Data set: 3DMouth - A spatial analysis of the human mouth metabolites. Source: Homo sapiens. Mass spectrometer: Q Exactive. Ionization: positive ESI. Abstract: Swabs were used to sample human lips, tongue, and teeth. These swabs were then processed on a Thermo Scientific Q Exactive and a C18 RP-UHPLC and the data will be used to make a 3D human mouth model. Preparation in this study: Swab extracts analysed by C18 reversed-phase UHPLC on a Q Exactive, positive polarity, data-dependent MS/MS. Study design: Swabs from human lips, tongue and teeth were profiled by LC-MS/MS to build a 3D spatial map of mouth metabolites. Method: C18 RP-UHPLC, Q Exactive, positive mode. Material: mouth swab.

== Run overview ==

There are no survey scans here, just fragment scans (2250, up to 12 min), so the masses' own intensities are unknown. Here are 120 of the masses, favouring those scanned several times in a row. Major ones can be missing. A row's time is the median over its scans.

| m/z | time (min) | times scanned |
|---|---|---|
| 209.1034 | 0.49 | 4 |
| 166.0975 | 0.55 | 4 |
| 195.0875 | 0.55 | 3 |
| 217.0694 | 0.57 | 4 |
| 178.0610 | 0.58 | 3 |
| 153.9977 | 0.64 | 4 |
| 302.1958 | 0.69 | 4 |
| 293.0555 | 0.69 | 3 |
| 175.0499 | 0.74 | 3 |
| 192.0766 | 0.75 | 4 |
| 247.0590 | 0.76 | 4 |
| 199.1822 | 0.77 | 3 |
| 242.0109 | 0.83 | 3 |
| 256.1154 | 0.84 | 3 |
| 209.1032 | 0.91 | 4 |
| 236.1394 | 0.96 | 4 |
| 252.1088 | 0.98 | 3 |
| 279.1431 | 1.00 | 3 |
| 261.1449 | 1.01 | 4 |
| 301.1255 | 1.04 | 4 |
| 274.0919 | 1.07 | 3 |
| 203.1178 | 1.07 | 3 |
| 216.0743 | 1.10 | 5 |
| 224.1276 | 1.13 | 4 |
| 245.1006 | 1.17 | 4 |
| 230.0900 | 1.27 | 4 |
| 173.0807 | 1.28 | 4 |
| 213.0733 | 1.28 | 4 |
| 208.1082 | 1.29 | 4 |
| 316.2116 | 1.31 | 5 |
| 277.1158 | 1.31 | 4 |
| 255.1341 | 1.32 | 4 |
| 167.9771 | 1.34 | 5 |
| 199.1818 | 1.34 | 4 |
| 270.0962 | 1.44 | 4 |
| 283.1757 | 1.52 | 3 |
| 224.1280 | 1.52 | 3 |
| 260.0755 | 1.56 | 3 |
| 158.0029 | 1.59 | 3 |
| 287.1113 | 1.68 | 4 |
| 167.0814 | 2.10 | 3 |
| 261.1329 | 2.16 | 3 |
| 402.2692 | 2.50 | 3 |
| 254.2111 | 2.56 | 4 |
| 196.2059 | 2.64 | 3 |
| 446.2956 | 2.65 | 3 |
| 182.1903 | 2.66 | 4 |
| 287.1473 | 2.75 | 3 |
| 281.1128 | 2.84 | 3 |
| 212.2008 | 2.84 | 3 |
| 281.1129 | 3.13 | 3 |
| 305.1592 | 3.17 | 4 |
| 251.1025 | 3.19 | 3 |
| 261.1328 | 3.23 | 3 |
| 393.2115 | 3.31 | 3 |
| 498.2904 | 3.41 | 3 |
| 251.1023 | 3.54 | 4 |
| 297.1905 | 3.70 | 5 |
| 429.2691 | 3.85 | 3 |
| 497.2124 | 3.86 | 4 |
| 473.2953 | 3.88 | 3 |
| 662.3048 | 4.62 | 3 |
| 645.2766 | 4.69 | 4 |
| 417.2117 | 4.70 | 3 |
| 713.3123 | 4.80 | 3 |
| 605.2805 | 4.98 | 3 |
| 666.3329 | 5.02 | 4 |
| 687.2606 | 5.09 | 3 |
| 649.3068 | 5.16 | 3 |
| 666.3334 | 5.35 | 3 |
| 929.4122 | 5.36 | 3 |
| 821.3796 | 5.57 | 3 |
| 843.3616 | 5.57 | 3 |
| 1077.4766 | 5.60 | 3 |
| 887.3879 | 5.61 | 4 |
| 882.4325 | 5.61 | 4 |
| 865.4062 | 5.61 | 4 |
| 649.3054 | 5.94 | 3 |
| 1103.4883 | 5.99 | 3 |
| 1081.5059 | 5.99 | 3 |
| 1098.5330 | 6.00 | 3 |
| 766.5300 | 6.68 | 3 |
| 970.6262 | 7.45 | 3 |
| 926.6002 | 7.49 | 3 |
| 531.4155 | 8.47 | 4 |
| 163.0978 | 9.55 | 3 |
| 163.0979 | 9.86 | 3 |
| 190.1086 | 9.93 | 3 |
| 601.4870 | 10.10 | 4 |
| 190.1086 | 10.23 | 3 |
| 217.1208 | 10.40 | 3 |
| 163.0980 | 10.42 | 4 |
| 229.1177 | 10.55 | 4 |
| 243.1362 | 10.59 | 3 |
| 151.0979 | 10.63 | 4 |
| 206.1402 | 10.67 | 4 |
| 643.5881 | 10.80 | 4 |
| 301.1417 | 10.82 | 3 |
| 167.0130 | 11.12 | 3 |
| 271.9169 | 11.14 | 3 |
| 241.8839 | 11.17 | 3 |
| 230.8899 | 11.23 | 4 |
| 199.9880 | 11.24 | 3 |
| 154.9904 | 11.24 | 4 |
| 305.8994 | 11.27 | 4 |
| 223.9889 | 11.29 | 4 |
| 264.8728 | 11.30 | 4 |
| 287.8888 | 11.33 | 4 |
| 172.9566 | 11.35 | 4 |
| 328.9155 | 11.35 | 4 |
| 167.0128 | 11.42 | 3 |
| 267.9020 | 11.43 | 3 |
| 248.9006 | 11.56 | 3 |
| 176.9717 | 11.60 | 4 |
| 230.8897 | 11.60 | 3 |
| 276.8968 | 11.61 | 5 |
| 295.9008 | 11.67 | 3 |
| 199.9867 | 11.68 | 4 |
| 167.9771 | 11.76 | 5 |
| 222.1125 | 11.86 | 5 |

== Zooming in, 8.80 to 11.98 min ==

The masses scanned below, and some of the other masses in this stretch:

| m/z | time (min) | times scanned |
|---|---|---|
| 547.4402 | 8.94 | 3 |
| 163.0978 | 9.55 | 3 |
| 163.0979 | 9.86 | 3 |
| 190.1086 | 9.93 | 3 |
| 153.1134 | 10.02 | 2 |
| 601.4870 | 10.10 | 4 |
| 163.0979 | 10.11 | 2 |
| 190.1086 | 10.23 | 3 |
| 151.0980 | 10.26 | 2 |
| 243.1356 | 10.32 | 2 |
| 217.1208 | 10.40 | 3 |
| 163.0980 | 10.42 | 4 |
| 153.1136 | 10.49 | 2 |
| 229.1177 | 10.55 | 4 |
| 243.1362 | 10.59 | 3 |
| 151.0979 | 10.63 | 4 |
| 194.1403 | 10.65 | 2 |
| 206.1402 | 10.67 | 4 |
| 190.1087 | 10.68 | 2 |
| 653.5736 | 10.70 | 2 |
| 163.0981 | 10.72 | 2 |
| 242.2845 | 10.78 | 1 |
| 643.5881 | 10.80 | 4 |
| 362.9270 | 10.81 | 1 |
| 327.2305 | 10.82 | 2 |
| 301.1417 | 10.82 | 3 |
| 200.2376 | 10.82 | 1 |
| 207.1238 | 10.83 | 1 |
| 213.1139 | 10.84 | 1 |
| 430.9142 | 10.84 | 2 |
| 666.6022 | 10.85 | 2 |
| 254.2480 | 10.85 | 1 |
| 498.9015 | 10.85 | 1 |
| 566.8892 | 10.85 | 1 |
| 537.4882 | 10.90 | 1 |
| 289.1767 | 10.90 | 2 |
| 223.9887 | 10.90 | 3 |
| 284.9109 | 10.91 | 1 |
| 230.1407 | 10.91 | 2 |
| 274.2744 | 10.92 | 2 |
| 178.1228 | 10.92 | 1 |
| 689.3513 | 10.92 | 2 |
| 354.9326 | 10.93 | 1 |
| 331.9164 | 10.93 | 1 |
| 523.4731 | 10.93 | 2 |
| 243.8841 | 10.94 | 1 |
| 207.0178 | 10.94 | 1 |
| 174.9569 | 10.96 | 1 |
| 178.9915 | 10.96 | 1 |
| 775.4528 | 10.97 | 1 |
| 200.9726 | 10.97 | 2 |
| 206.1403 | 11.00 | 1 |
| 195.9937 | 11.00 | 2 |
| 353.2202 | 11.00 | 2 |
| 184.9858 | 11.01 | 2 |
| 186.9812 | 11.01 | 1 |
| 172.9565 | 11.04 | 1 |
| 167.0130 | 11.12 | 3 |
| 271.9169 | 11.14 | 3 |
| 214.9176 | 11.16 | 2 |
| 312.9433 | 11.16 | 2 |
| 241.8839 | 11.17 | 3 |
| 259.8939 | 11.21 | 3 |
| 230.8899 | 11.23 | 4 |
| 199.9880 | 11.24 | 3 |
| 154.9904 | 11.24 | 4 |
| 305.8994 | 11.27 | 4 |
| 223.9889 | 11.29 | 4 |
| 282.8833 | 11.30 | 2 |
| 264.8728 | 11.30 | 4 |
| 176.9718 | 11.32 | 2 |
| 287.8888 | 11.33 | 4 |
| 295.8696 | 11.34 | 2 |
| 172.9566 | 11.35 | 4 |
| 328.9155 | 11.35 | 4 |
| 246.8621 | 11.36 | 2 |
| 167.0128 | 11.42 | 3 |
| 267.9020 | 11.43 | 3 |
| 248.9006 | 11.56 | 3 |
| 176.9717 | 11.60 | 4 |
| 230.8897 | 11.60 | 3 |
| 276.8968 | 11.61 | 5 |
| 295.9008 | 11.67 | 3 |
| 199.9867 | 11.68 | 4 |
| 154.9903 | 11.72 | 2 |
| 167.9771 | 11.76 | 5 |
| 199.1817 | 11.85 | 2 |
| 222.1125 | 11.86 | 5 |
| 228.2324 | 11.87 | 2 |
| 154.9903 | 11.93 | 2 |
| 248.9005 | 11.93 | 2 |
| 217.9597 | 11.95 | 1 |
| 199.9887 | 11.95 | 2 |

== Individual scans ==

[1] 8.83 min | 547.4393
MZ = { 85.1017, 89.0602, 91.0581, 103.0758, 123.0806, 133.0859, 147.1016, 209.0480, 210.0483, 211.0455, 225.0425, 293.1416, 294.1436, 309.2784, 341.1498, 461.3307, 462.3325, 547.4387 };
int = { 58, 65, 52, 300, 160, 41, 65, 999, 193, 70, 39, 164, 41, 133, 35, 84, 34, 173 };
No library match. No formula scored well. Small ions: 89.0602 C4H9O2+, 85.1017 C6H13+.

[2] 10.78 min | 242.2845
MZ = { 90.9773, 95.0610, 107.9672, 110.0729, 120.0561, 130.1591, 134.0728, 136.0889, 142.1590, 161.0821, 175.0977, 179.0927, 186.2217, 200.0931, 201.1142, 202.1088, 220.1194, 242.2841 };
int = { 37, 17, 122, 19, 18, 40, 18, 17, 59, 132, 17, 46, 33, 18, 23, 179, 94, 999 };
Best ion formula, uncertain: C16H36N+.

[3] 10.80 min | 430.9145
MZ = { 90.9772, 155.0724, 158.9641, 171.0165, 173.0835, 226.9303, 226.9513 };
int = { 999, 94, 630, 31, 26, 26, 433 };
Likely salt cluster ion. (p = 0.80)

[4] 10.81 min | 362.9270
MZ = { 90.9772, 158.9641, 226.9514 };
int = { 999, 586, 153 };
Likely salt cluster ion. (p = 0.94)

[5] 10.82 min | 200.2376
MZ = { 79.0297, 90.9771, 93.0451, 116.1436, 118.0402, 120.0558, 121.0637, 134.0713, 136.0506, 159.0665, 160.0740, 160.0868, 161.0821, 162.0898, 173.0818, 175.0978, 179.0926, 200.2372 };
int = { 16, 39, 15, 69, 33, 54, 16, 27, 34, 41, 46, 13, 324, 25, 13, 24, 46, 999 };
Best ion formula, uncertain: C13H30N+. A better scan would help confirm this.

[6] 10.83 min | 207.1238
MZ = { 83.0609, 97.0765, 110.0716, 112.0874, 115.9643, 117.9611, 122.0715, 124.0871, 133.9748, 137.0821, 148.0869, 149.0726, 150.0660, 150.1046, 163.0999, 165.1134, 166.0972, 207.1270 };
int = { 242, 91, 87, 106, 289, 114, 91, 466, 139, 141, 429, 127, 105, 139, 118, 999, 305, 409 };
Best ion formula, uncertain: C10H15N4O+. (p = 0.87).
Fragment ions:
  83.0609 C4H7N2+
  97.0765 C5H9N2+
  110.0716 C5H8N3+ loss of C5H7NO
  112.0874 C5H10N3+ loss of C5H5NO
  122.0715 C6H8N3+ loss of C4H7NO
  124.0871 C6H10N3+ loss of C4H5NO
  137.0821 C6H9N4+ loss of C4H6O
  148.0869 C8H10N3+ loss of C2H5NO
  149.0726 C8H9N2O+ loss of C2H6N2
  150.0660 C7H8N3O+ loss of C3H7N
  165.1134 C8H13N4+ loss of C2H2O
  166.0972 C8H12N3O+ loss of C2H3N
  207.1270 C10H15N4O+ precursor

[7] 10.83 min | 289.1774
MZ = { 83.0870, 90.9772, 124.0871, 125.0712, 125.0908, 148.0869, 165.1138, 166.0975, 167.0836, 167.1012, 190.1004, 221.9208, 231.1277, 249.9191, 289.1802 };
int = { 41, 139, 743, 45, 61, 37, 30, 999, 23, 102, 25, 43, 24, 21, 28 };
Ion C14H21N6O+, likely [M+H]+ of C14H20N6O; structure open. A better scan would help confirm this. (p = 0.81).
Fragment ions:
  83.0870 C6H11+
  124.0871 C6H10N3+
  125.0712 C6H9N2O+
  166.0975 C8H12N3O+
  289.1802 C14H21N6O+ precursor

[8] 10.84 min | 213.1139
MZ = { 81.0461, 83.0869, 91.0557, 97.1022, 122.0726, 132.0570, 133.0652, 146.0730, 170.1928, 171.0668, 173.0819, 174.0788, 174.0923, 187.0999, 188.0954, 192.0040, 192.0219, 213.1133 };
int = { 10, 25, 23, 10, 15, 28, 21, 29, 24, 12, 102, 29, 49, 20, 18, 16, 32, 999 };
Best ion formula, uncertain: C12H13N4+. Another ion of the same compound would help confirm this. (p = 0.72).
Fragment ions:
  81.0461 C4H5N2+
  91.0557 C7H7+
  122.0726 C6H8N3+ loss of C6H5N
  132.0570 C7H6N3+ loss of C5H7N
  146.0730 C8H8N3+ loss of C4H5N
  171.0668 C9H7N4+ loss of C3H6
  173.0819 C9H9N4+ loss of C3H4
  187.0999 C10H11N4+ loss of C2H2
  213.1133 C12H13N4+ precursor

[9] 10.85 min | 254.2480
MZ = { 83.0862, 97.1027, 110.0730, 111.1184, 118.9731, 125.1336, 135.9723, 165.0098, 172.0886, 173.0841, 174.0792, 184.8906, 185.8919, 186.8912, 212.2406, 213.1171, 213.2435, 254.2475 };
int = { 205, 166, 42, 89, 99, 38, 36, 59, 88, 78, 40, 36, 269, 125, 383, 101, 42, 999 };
Best ion formula, uncertain: C16H32NO+.

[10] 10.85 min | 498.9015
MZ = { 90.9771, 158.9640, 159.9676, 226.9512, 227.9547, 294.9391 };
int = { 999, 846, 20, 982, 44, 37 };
Likely salt cluster ion. (p = 0.96)

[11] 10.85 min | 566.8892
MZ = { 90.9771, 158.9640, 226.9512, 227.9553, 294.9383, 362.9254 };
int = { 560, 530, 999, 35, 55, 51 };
Likely salt cluster ion. (p = 0.80)

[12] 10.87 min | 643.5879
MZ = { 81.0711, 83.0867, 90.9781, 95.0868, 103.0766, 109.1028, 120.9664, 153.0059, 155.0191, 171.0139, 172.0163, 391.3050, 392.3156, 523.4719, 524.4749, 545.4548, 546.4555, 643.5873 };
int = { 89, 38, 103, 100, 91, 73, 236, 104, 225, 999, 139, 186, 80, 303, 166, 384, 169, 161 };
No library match. No formula scored well. Small ions: 109.1028 C8H13+, 103.0766 C5H11O2+, 95.0868 C7H11+, 81.0711 C6H9+.

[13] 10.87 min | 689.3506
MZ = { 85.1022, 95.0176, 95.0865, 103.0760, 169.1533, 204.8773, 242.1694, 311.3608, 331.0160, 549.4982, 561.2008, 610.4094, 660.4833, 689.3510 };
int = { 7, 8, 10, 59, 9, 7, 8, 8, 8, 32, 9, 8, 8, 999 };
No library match. No formula scored well. Small ions: 95.0865 C7H11+, 85.1022 C6H13+.

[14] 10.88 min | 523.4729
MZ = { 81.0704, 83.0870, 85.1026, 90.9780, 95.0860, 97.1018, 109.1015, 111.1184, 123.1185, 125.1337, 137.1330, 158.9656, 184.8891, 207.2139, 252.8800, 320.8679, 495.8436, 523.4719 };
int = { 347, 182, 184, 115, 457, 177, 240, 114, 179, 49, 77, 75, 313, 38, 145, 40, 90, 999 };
Best ion formula, uncertain: C33H63O4+. (p = 0.66).
Fragment ions:
  81.0704 C6H9+
  83.0870 C6H11+
  85.1026 C6H13+
  95.0860 C7H11+
  97.1018 C7H13+
  109.1015 C8H13+
  111.1184 C8H15+
  123.1185 C9H15+
  125.1337 C9H17+
  137.1330 C10H17+
  523.4719 C33H63O4+ precursor

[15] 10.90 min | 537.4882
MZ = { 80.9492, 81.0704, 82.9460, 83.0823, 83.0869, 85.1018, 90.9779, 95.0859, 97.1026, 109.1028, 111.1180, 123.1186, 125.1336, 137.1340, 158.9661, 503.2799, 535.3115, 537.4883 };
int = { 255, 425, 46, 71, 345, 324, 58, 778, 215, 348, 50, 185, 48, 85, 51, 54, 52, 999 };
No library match. Candidate ion formulas, none certain: C34H65O4+, score 0.79. The first would be C34H64O4 as [M+H]+. Assuming C34H65O4+: fragments: 137.1340 C10H17+, 125.1336 C9H17+, 111.1180 C8H15+, 109.1028 C8H13+, 97.1026 C7H13+, 95.0859 C7H11+, 85.1018 C6H13+, 83.0869 C6H11+, 81.0704 C6H9+.

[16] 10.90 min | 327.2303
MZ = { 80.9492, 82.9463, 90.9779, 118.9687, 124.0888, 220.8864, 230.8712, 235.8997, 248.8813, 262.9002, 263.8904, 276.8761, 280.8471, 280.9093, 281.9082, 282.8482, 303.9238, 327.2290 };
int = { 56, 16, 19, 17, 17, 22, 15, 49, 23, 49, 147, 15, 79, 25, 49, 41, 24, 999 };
Best ion formula, uncertain: C20H32NaO2+. Another ion of the same compound would help confirm this.

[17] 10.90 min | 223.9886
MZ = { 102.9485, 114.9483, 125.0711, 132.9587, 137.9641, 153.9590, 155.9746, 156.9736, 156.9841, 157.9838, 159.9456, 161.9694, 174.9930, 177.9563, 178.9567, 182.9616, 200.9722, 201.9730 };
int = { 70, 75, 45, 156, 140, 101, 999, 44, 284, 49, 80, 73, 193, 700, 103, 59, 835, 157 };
Likely inorganic or metal-containing ion. (p = 0.80)

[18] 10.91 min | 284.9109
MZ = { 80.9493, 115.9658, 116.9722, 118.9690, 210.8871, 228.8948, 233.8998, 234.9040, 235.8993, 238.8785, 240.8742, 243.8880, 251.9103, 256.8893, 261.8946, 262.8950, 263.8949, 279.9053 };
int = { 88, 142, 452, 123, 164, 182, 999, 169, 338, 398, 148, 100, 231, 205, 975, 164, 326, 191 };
Likely inorganic or metal-containing ion. (p = 0.80)

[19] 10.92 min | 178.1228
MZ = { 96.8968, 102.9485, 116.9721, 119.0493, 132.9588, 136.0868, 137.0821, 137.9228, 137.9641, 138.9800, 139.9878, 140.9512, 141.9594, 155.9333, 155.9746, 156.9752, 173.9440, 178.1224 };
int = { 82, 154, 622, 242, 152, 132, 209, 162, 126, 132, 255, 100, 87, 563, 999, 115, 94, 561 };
Best ion formula, uncertain: C11H16NO+. Much of the strong signal is not assigned to this ion.

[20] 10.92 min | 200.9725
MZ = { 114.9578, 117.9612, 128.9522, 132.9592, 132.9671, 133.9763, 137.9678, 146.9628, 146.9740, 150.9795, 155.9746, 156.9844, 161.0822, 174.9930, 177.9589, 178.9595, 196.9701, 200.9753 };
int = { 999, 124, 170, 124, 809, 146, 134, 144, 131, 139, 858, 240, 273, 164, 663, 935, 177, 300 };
Likely inorganic or metal-containing ion. (p = 0.80)

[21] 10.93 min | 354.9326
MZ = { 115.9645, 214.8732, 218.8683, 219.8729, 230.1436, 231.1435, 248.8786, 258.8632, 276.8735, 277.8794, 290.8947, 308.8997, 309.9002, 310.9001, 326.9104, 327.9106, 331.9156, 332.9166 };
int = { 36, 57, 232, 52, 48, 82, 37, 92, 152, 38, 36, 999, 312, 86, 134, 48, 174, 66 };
Likely inorganic or metal-containing ion. (p = 0.80)

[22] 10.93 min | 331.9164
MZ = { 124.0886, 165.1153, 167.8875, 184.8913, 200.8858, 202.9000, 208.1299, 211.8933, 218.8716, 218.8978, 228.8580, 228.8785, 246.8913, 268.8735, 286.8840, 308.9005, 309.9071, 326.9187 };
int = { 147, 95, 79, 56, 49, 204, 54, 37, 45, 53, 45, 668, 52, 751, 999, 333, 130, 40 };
Likely inorganic or metal-containing ion. (p = 0.80)

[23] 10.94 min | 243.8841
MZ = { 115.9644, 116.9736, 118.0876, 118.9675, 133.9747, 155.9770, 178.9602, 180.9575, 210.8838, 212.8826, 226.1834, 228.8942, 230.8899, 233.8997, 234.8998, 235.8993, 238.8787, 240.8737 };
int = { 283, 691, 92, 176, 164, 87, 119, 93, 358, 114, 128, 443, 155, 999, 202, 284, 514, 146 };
Likely inorganic or metal-containing ion. (p = 0.80)

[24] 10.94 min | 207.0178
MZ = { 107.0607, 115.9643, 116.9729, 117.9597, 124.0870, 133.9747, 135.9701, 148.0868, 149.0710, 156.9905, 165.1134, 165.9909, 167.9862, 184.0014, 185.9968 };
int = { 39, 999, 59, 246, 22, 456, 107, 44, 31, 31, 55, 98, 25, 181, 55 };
Likely inorganic or metal-containing ion. (p = 0.80)

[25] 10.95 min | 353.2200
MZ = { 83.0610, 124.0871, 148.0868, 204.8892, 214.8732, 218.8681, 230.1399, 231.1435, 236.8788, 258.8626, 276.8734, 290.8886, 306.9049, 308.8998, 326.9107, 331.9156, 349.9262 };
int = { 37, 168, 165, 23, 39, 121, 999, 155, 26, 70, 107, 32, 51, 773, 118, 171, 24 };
Reads as magnesium adduct ion (MgC13H35N3O4S+). (p = 0.71)

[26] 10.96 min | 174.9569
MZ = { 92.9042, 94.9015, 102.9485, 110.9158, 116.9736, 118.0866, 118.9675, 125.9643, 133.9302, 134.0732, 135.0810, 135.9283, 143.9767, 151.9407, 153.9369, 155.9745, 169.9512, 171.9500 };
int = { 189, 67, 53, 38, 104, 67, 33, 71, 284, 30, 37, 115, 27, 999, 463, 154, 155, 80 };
Likely inorganic or metal-containing ion. (p = 0.80)

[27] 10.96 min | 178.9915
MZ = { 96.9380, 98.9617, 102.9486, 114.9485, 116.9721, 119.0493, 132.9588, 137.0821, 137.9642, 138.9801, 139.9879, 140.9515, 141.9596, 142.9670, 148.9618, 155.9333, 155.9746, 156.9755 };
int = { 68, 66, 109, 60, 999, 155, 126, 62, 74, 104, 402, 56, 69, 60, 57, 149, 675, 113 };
Likely inorganic or metal-containing ion. (p = 0.80)

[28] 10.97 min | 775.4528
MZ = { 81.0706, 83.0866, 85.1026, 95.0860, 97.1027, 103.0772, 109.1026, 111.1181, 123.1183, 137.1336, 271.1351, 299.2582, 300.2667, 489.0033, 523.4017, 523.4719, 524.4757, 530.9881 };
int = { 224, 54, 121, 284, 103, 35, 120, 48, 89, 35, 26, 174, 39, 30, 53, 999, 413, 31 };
[M+H]+ of C36H72O13P2; a weak lead is CCCCCCCCCCCCCCCCCCCCCC(=O)OC(COC(=O)CCCCCCC)COP(=O)(O)OCC(O)COP(=O)(O)O or something close to it. (p = 0.52). Class: Glycerophospholipids.
Fragment ions:
  81.0706 C6H9+
  83.0866 C6H11+
  85.1026 C6H13+
  95.0860 C7H11+
  97.1027 C7H13+
  109.1026 C8H13+
  111.1181 C8H15+
  123.1183 C9H15+
  299.2582 C18H35O3+
  523.4719 C33H63O4+

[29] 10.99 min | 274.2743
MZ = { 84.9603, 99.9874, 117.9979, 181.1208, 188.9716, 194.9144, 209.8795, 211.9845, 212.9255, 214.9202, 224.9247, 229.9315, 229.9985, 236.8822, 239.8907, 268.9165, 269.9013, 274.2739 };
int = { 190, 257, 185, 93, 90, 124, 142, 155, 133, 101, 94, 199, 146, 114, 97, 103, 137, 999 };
Best ion formula, uncertain: C16H36NO2+. Much of the strong signal is not assigned to this ion.

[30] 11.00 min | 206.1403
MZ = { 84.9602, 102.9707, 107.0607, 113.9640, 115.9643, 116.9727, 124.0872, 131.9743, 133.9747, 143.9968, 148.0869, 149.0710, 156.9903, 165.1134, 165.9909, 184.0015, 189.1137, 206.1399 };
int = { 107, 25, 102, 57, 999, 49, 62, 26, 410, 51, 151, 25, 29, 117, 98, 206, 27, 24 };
The ion is C10H16N5+. A better scan would help confirm this. Much of the strong signal is not assigned to this ion.

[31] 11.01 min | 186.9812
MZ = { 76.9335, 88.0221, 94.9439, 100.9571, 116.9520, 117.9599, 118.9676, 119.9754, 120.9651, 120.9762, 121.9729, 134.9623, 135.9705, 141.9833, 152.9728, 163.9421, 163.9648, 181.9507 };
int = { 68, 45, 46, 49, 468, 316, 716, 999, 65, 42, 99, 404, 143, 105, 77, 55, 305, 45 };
Likely inorganic or metal-containing ion. (p = 0.80)

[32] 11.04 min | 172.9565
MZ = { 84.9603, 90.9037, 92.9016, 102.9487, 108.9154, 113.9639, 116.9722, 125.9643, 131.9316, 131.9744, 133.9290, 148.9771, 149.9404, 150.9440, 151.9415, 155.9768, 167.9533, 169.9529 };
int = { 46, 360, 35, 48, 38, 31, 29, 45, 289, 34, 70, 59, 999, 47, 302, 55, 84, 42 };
Likely inorganic or metal-containing ion. (p = 0.80)

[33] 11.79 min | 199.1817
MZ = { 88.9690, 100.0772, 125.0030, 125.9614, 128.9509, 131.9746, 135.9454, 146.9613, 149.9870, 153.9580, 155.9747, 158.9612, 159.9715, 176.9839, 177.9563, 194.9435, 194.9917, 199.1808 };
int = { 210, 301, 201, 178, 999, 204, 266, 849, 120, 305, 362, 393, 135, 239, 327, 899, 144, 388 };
Best ion formula, uncertain: C11H23N2O+. This spectrum alone may not be enough to confirm it. Much of the strong signal is not assigned to this ion.

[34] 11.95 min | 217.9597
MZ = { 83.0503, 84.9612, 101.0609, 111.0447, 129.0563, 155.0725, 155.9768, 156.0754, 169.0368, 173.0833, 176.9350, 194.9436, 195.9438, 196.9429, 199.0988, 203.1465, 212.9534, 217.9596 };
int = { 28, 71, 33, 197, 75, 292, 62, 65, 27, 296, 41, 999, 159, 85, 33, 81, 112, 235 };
Likely inorganic or metal-containing ion. (p = 0.80)

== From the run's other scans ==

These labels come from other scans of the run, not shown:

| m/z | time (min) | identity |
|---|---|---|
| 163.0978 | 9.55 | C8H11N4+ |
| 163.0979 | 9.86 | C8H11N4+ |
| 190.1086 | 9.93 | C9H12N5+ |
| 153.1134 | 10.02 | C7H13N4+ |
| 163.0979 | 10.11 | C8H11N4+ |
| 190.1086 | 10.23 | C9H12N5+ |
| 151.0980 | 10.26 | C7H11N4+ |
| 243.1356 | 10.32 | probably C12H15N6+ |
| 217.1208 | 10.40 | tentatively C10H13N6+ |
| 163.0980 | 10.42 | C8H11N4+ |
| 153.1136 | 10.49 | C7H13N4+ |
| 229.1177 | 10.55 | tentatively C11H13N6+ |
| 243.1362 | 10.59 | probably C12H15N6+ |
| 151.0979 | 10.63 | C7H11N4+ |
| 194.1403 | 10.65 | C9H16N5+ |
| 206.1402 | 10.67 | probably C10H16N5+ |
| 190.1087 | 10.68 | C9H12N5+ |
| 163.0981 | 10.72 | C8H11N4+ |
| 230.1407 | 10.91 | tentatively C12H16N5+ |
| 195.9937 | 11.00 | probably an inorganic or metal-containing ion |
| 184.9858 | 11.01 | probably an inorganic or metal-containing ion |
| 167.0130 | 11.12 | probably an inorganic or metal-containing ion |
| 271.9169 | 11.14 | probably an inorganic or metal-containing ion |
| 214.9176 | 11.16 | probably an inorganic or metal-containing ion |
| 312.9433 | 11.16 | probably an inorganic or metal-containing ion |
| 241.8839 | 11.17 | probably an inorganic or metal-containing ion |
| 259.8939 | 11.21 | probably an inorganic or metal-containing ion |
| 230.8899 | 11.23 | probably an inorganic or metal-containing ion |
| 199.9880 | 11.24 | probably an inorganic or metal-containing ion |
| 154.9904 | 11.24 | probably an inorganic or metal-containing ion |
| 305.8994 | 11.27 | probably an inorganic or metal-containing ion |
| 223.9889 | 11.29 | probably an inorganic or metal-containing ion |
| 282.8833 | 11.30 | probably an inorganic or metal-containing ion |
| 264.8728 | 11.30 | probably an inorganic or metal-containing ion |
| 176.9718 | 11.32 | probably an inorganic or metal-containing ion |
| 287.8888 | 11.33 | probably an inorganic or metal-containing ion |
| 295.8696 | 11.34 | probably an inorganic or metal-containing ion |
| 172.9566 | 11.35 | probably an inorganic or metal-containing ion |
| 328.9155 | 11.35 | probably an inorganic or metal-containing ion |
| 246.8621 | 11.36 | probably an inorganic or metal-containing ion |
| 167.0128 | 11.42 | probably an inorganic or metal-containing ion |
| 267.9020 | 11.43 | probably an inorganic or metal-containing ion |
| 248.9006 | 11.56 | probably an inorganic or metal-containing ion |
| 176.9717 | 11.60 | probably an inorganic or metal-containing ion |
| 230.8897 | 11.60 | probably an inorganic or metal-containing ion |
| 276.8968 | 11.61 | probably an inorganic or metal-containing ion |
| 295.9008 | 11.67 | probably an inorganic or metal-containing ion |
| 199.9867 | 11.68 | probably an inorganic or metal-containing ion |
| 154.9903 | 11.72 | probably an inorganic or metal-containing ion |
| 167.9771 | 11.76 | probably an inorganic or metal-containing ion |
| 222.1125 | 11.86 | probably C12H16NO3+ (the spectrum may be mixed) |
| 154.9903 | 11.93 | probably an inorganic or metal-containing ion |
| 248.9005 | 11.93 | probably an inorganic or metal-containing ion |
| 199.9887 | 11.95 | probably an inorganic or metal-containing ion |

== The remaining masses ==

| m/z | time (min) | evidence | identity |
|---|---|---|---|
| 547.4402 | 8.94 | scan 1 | unknown |
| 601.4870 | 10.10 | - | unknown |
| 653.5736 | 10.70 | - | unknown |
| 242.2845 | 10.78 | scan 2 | tentatively C16H36N+ |
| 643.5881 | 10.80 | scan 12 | unknown |
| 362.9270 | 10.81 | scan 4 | probably a salt cluster ion |
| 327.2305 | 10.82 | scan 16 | tentatively C20H32NaO2+ |
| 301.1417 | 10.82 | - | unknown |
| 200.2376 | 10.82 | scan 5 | tentatively C13H30N+ |
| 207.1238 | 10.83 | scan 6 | tentatively C10H15N4O+ |
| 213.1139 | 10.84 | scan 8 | tentatively C12H13N4+ |
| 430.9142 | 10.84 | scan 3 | probably a salt cluster ion |
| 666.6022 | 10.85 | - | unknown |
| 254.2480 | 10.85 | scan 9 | tentatively C16H32NO+ |
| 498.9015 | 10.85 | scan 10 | probably a salt cluster ion |
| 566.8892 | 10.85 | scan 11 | probably a salt cluster ion |
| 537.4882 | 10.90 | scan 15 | unknown |
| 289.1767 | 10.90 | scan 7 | probably C14H20N6O [M+H]+ |
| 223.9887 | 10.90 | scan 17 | probably an inorganic or metal-containing ion |
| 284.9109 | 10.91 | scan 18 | probably an inorganic or metal-containing ion |
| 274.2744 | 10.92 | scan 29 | tentatively C16H36NO2+ (the spectrum may be mixed) |
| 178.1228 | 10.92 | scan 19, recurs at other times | tentatively C11H16NO+ (the spectrum may be mixed) (perhaps background, or a peak's tail) |
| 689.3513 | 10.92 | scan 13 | unknown |
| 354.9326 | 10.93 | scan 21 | probably an inorganic or metal-containing ion |
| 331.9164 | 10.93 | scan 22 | probably an inorganic or metal-containing ion |
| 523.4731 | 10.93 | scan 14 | tentatively C33H63O4+ |
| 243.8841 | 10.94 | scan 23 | probably an inorganic or metal-containing ion |
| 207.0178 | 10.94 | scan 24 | probably an inorganic or metal-containing ion |
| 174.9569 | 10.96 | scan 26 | probably an inorganic or metal-containing ion |
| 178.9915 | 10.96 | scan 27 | probably an inorganic or metal-containing ion |
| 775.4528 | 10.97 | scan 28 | tentatively CCCCCCCCCCCCCCCCCCCCCC(=O)OC(COC(=O)CCCCCCC)COP(=O)(O)OCC(O)COP(=O)(O)O or an isomer, C36H72O13P2 [M+H]+ |
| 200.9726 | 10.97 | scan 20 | probably an inorganic or metal-containing ion |
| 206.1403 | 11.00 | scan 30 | probably C10H16N5+ (the spectrum may be mixed) |
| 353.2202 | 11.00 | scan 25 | probably a magnesium adduct ion |
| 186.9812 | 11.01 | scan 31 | probably an inorganic or metal-containing ion |
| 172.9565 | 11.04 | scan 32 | probably an inorganic or metal-containing ion |
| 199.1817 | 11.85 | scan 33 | tentatively C11H23N2O+ (the spectrum may be mixed) |
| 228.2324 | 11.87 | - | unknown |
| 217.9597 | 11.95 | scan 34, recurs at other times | probably an inorganic or metal-containing ion (perhaps background, or a peak's tail) |